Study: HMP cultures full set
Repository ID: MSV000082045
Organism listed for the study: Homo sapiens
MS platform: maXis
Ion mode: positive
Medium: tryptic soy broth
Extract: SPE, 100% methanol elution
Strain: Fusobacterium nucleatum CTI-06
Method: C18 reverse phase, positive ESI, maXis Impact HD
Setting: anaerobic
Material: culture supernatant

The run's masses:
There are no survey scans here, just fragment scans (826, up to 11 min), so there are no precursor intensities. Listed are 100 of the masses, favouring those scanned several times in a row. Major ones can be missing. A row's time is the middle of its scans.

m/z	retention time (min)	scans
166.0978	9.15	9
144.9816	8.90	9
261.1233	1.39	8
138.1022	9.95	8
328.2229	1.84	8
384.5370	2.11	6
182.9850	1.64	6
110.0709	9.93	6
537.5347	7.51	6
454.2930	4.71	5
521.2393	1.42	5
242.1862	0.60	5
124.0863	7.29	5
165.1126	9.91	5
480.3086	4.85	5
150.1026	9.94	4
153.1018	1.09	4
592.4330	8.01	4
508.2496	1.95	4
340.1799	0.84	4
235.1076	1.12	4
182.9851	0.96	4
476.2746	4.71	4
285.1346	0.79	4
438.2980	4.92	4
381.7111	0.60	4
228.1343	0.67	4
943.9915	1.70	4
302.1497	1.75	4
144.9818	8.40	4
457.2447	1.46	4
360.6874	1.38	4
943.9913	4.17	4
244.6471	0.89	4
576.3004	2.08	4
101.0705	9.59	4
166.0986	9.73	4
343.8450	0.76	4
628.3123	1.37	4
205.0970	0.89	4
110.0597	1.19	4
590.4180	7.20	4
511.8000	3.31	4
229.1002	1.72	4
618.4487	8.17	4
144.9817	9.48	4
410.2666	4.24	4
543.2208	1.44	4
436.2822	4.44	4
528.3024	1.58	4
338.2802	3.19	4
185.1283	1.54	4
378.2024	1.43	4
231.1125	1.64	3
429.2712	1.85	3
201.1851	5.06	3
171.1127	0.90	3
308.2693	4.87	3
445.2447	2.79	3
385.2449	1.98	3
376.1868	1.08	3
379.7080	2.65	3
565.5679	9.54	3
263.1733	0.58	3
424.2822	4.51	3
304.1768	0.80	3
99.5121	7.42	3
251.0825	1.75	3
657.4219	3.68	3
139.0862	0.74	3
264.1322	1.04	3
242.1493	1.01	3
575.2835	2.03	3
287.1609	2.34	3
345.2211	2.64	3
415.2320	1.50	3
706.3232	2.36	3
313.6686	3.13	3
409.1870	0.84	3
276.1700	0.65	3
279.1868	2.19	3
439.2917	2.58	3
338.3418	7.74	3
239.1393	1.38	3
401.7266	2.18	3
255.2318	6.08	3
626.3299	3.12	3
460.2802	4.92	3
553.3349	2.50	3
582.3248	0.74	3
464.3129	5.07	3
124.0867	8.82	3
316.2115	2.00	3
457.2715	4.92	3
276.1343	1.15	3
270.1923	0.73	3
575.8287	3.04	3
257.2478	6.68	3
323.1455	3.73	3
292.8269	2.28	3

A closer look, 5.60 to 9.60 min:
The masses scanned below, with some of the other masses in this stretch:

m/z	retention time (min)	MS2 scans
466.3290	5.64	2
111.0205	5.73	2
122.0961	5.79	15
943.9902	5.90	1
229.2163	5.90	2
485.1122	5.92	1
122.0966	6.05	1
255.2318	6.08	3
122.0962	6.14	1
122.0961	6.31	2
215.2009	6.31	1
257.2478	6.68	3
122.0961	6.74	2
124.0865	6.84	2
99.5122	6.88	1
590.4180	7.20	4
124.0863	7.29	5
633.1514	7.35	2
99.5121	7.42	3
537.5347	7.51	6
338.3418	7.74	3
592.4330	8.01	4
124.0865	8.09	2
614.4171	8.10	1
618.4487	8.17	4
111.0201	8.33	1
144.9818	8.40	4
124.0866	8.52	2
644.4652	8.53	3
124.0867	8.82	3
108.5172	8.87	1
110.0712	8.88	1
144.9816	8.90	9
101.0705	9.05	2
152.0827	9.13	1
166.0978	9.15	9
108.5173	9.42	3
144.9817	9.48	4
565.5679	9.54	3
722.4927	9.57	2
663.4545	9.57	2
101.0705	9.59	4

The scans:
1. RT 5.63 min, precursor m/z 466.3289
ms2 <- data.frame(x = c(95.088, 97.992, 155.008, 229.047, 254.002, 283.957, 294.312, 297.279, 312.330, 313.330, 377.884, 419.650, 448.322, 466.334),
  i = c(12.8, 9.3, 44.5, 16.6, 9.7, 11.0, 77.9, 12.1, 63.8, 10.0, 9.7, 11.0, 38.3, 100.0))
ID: Not annotated.

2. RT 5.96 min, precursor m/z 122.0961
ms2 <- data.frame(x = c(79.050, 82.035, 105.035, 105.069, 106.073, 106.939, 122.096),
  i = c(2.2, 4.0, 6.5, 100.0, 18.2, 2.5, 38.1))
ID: Composition C8H12N+; not identified further. Confidence 1.00. Likely class: Benzene and substituted derivatives.
Annotated peaks: m/z 105.069 C8H9+; m/z 122.096 C8H12N+ precursor

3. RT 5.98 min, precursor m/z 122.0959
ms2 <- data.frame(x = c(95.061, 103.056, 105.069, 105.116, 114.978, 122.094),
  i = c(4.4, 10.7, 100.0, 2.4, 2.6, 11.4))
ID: Composition C8H12N+; not identified further. Confidence 1.00.
Annotated peaks: m/z 105.069 C8H9+

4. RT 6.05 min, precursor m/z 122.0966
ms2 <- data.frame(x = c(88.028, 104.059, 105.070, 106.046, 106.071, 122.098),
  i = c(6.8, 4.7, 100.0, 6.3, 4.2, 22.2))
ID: Composition C8H12N+; not identified further. Confidence 1.00.
Annotated peaks: m/z 105.070 C8H9+

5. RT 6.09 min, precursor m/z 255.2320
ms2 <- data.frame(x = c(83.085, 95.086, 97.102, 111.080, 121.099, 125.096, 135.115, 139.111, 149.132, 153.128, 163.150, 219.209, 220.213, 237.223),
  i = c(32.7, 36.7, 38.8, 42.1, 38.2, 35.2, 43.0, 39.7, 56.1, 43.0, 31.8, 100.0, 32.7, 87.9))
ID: Composition C16H31O2+; not identified further. Confidence 1.00.
Annotated peaks: m/z 83.085 C6H11+; m/z 95.086 C7H11+; m/z 97.102 C7H13+; m/z 111.080 C7H11O+; m/z 125.096 C8H13O+; m/z 139.111 C9H15O+; m/z 153.128 C10H17O+; m/z 219.209 C16H27+

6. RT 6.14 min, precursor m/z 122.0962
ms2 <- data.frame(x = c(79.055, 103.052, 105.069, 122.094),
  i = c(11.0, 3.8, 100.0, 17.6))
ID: Composition C8H12N+; not identified further. Confidence 1.00. Likely class: Benzene and substituted derivatives.
Annotated peaks: m/z 105.069 C8H9+

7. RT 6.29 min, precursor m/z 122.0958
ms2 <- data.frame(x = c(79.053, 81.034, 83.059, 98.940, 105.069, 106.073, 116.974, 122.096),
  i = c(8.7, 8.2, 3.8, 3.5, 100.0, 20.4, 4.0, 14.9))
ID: Composition C8H12N+; not identified further. Confidence 1.00. Likely class: Benzene and substituted derivatives.
Annotated peaks: m/z 79.053 C6H7+; m/z 105.069 C8H9+; m/z 122.096 C8H12N+ precursor

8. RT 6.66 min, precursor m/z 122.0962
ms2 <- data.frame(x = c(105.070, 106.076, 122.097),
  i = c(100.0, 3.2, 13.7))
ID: Composition C8H12N+; not identified further. Confidence 0.92.
Annotated peaks: m/z 105.070 C8H9+; m/z 122.097 C8H12N+ precursor

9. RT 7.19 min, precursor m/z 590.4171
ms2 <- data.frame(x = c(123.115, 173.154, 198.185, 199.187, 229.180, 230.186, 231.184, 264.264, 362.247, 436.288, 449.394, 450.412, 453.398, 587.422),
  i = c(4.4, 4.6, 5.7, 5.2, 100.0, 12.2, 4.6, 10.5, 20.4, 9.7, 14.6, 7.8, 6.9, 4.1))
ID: A weak lead: PE O-26:2, C31H60NO7P, [M+H]+. Confidence 0.62.
Annotated peaks: m/z 173.154 C10H21O2+; m/z 198.185 C12H24NO+; m/z 229.180 C13H25O3+; m/z 362.247 C18H37NO4P+; m/z 449.394 C29H53O3+

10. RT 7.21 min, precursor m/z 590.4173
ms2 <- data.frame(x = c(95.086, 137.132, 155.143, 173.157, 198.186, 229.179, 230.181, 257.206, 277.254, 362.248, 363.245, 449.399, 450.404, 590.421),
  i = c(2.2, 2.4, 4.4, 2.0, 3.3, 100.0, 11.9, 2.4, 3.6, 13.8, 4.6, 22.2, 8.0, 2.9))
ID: Composition C31H61NO7P+; not identified further. Confidence 0.98. Likely class: Glycerophospholipids.
Annotated peaks: m/z 155.143 C10H19O+; m/z 229.179 C13H25O3+; m/z 449.399 C29H53O3+; m/z 590.421 C31H61NO7P+ precursor

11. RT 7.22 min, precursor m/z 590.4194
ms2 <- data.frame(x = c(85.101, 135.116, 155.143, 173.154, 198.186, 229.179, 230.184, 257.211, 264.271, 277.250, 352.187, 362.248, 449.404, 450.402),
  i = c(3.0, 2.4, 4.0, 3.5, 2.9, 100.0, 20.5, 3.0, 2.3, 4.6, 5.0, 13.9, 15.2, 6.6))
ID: Composition C31H61NO7P+; not identified further. Confidence 0.98. Likely class: Glycerophospholipids.
Annotated peaks: m/z 229.179 C13H25O3+; m/z 277.250 C19H33O+; m/z 352.187 C15H31NO6P+; m/z 450.402 C25H57NO3P+

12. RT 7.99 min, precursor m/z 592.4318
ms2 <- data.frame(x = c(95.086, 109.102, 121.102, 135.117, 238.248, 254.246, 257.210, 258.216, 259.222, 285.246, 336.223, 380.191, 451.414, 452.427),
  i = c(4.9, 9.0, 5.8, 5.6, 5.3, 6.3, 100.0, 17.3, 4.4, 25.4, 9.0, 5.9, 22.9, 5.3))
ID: Best ion formula, uncertain: C31H63NO7P+. Confidence 0.83. Likely class: Glycerophospholipids.
Annotated peaks: m/z 95.086 C7H11+; m/z 121.102 C9H13+; m/z 135.117 C10H15+; m/z 254.246 C16H32NO+; m/z 257.210 C15H29O3+; m/z 285.246 C20H31N+•; m/z 451.414 C29H55O3+

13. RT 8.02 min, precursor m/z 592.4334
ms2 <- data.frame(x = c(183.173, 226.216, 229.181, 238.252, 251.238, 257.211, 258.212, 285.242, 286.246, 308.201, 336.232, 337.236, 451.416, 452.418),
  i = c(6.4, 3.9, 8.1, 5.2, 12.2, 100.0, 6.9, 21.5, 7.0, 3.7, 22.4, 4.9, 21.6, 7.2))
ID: Composition C31H63NO7P+; not identified further. Confidence 1.00. Likely class: Glycerophospholipids.
Annotated peaks: m/z 183.173 C12H23O+; m/z 238.252 C16H32N+; m/z 251.238 C17H31O+; m/z 257.211 C15H29O3+; m/z 285.242 C17H33O3+; m/z 451.416 C29H55O3+

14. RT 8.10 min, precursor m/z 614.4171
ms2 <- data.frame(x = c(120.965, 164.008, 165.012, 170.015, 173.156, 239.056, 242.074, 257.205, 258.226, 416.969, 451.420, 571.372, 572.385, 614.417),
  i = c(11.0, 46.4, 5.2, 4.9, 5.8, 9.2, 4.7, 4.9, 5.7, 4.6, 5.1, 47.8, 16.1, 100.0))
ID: Likely formula C31H62NO7P ([M+Na]+, ion C31H62NNaO7P+). Confidence 0.75. Likely class: Glycerophospholipids.
Annotated peaks: m/z 164.008 C2H8NNaO4P+; m/z 571.372 C29H57NaO7P+; m/z 614.417 C31H62NNaO7P+ precursor

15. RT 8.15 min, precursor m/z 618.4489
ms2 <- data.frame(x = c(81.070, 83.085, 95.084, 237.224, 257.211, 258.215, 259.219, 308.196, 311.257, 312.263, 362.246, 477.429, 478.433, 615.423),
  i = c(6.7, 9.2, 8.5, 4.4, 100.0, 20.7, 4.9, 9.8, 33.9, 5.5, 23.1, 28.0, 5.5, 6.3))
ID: Likely formula C33H64NO7P ([M+H]+, ion C33H65NO7P+). Confidence 0.95. Likely class: Glycerophospholipids.
Annotated peaks: m/z 81.070 C6H9+; m/z 83.085 C6H11+; m/z 95.084 C7H11+; m/z 257.211 C15H29O3+; m/z 308.196 C14H31NO4P+; m/z 311.257 C19H35O3+; m/z 362.246 C18H37NO4P+; m/z 477.429 C31H57O3+

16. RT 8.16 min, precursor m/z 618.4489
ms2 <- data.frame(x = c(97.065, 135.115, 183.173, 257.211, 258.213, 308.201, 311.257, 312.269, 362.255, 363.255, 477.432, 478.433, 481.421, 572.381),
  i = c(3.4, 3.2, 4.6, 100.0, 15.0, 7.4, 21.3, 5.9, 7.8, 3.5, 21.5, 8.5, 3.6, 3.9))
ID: Composition C33H65NO7P+; not identified further. Confidence 1.00. Likely class: Glycerophospholipids.
Annotated peaks: m/z 183.173 C12H23O+; m/z 257.211 C15H29O3+; m/z 308.201 C21H26NO+; m/z 311.257 C19H35O3+; m/z 312.269 C22H34N+; m/z 477.432 C31H57O3+

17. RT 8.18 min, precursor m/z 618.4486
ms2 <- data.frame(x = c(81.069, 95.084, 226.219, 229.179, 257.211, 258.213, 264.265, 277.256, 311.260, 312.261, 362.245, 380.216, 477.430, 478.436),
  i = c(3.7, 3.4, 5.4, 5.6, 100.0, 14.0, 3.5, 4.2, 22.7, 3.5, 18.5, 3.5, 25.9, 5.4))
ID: Likely formula C33H64NO7P ([M+H]+, ion C33H65NO7P+). Confidence 0.97. Likely class: Glycerophospholipids.
Annotated peaks: m/z 229.179 C13H25O3+; m/z 257.211 C15H29O3+; m/z 311.260 C22H33N+•; m/z 362.245 C18H37NO4P+; m/z 477.430 C31H57O3+

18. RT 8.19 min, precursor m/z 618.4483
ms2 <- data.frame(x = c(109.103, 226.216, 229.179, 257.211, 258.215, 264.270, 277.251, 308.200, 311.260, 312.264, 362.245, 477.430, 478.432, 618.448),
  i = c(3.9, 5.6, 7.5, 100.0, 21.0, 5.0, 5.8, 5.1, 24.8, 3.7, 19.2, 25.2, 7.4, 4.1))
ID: Likely formula C33H64NO7P ([M+H]+, ion C33H65NO7P+). Confidence 0.97. Likely class: Glycerophospholipids.
Annotated peaks: m/z 226.216 C14H28NO+; m/z 229.179 C13H25O3+; m/z 257.211 C15H29O3+; m/z 277.251 C19H33O+; m/z 308.200 C21H26NO+; m/z 311.260 C22H33N+•; m/z 362.245 C18H37NO4P+; m/z 477.430 C31H57O3+; m/z 618.448 C33H65NO7P+ precursor

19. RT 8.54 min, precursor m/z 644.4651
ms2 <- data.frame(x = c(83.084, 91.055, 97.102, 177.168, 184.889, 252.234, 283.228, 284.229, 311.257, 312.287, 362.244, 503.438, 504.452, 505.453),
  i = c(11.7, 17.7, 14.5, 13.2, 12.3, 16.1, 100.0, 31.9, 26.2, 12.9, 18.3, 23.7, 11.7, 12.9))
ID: Best ion formula, uncertain: C35H67NO7P+. Confidence 0.83.
Annotated peaks: m/z 83.084 C6H11+; m/z 97.102 C7H13+; m/z 283.228 C20H29N+•; m/z 311.257 C19H35O3+; m/z 312.287 C19H38NO2+; m/z 362.244 C18H37NO4P+; m/z 504.452 C29H63NO3P+

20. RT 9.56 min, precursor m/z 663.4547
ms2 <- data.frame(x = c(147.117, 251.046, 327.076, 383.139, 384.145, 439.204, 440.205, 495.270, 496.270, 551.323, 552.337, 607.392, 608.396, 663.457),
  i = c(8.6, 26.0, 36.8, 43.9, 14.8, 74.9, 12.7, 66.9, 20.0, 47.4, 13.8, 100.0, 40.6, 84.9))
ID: Tris(2,4-di-tert-butylphenyl)phosphate, C42H63O4P, [M+H]+, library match (level 2). SMILES CC(C)(C)c1ccc(OP(=O)(Oc2ccc(C(C)(C)C)cc2C(C)(C)C)Oc2ccc(C(C)(C)C)cc2C(C)(C)C)c(C(C)(C)C)c1 No standard was run, so an isomer is possible.
Annotated peaks: m/z 327.076 C18H16O4P+; m/z 383.139 C22H24O4P+; m/z 384.145 C22H25O4P+•; m/z 439.204 C26H32O4P+; m/z 496.270 C30H41O4P+•; m/z 552.337 C34H49O4P+•; m/z 607.392 C38H56O4P+; m/z 663.457 C42H64O4P+ precursor

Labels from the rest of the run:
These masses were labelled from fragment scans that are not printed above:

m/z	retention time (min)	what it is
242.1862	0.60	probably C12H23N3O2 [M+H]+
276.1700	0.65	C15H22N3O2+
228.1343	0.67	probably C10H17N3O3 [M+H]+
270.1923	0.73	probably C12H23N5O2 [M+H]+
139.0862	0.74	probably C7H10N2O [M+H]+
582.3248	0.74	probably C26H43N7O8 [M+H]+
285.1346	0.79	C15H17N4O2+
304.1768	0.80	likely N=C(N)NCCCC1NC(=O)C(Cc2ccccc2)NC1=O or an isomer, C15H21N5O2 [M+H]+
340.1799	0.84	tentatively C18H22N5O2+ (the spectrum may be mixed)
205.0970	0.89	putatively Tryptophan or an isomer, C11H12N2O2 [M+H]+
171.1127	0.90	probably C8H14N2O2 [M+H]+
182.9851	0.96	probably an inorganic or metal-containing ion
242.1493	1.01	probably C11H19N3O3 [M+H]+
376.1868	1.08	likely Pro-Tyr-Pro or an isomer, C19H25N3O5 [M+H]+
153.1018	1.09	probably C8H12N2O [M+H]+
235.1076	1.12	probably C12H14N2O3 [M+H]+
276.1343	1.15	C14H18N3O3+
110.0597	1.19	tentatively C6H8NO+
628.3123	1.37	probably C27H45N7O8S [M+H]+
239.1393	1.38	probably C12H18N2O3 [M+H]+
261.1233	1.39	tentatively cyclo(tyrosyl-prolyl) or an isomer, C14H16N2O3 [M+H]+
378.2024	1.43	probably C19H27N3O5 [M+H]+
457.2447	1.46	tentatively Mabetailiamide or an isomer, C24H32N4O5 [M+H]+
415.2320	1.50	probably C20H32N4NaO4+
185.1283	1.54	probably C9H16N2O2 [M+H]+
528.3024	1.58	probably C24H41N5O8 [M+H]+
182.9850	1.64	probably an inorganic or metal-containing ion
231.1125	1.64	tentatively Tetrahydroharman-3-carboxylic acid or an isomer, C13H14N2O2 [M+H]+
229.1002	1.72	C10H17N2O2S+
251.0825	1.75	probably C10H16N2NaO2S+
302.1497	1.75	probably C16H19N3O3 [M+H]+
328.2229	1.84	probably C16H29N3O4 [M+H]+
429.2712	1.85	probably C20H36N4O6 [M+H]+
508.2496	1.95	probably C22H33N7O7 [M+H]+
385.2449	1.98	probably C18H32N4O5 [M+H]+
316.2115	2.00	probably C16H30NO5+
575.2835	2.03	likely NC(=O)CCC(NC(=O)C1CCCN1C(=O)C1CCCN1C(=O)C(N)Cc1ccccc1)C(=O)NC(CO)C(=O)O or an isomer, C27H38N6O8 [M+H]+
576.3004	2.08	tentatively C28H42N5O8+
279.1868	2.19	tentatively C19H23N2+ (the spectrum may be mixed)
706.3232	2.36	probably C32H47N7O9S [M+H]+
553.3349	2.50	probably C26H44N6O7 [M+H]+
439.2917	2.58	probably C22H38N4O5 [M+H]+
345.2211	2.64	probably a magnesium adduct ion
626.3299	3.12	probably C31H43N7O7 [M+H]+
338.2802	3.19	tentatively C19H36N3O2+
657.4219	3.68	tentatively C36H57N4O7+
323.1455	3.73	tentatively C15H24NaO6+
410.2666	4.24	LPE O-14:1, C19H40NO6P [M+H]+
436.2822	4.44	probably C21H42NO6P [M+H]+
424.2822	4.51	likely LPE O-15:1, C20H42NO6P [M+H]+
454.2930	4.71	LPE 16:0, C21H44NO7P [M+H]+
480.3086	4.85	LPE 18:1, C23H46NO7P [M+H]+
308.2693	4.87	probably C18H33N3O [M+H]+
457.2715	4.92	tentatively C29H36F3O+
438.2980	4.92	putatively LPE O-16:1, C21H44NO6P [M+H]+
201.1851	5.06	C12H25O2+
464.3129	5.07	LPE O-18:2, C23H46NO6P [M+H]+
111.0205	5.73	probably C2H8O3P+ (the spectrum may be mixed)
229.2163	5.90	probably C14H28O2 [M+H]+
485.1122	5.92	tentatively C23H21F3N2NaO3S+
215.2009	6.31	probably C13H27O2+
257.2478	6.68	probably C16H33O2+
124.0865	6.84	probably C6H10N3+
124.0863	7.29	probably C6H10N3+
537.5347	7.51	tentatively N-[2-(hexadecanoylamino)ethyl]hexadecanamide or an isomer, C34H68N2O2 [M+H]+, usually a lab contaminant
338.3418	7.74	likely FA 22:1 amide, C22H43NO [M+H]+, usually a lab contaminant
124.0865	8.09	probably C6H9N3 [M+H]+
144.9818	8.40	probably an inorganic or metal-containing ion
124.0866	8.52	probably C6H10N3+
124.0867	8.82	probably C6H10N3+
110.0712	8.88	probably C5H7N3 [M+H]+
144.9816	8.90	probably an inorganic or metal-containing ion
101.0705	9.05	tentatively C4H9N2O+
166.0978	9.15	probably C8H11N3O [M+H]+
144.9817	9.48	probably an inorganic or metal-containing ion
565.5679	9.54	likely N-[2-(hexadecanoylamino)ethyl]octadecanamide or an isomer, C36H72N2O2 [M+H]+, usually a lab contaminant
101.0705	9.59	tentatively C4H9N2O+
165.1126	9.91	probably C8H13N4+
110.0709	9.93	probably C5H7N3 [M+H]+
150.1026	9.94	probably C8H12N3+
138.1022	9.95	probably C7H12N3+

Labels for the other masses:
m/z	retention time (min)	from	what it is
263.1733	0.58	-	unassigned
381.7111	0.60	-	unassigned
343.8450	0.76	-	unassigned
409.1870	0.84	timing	probably [2M+H]+ of the molecule that gives 205.0970 (putatively Tryptophan or an isomer)
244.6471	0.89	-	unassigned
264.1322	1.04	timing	probably [M+Na]+ of the molecule that gives 242.1493 (C11H19N3O3)
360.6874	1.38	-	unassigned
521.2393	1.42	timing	probably [2M+H]+ of the molecule that gives 261.1233 (tentatively cyclo(tyrosyl-prolyl) or an isomer)
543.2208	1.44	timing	probably [2M+Na]+ of the molecule that gives 261.1233 (tentatively cyclo(tyrosyl-prolyl) or an isomer)
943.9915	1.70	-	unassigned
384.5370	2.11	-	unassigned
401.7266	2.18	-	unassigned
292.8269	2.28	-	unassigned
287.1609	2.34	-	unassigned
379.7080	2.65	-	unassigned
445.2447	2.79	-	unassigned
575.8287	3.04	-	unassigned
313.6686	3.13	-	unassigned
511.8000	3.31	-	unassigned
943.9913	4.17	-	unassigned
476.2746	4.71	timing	probably [M+Na]+ of the molecule that gives 454.2930 (LPE 16:0)
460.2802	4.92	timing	probably [M+Na]+ of the molecule that gives 438.2980 (putatively LPE O-16:1)
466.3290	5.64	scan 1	unassigned
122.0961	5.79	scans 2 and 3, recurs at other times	C8H12N+ (perhaps background, or a peak's tail)
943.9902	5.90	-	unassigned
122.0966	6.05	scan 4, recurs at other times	C8H12N+ (perhaps background, or a peak's tail)
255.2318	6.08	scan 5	C16H31O2+
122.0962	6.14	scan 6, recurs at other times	C8H12N+ (perhaps background, or a peak's tail)
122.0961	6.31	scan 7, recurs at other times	C8H12N+ (perhaps background, or a peak's tail)
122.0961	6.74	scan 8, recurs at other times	C8H12N+ (perhaps background, or a peak's tail)
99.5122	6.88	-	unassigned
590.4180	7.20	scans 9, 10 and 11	tentatively PE O-26:2, C31H60NO7P [M+H]+
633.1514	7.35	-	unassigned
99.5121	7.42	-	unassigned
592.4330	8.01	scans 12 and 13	tentatively C31H63NO7P+
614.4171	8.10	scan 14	probably C31H62NO7P [M+Na]+
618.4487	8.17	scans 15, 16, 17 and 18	probably C33H64NO7P [M+H]+
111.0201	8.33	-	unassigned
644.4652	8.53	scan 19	tentatively C35H67NO7P+
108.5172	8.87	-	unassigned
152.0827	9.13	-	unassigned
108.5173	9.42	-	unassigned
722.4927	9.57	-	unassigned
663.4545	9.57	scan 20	putatively Tris(2,4-di-tert-butylphenyl)phosphate, C42H63O4P [M+H]+, usually a lab contaminant
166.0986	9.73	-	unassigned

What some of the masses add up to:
- At 0.89 min, 2 masses probably come from one molecule, putatively Tryptophan or an isomer (C11H12N2O2): 205.0970 [M+H]+ and 409.1870 [2M+H]+.
- At 1.01 min, 2 masses probably come from one molecule, C11H19N3O3: 242.1493 [M+H]+ and 264.1322 [M+Na]+.
- At 1.39 min, 3 masses probably come from one molecule, tentatively cyclo(tyrosyl-prolyl) or an isomer (C14H16N2O3): 261.1233 [M+H]+, 521.2393 [2M+H]+ and 543.2208 [2M+Na]+.
- At 4.71 min, 2 masses probably come from one molecule, LPE 16:0 (C21H44NO7P): 454.2930 [M+H]+ and 476.2746 [M+Na]+.
- At 4.92 min, 2 masses probably come from one molecule, putatively LPE O-16:1 (C21H44NO6P): 438.2980 [M+H]+ and 460.2802 [M+Na]+.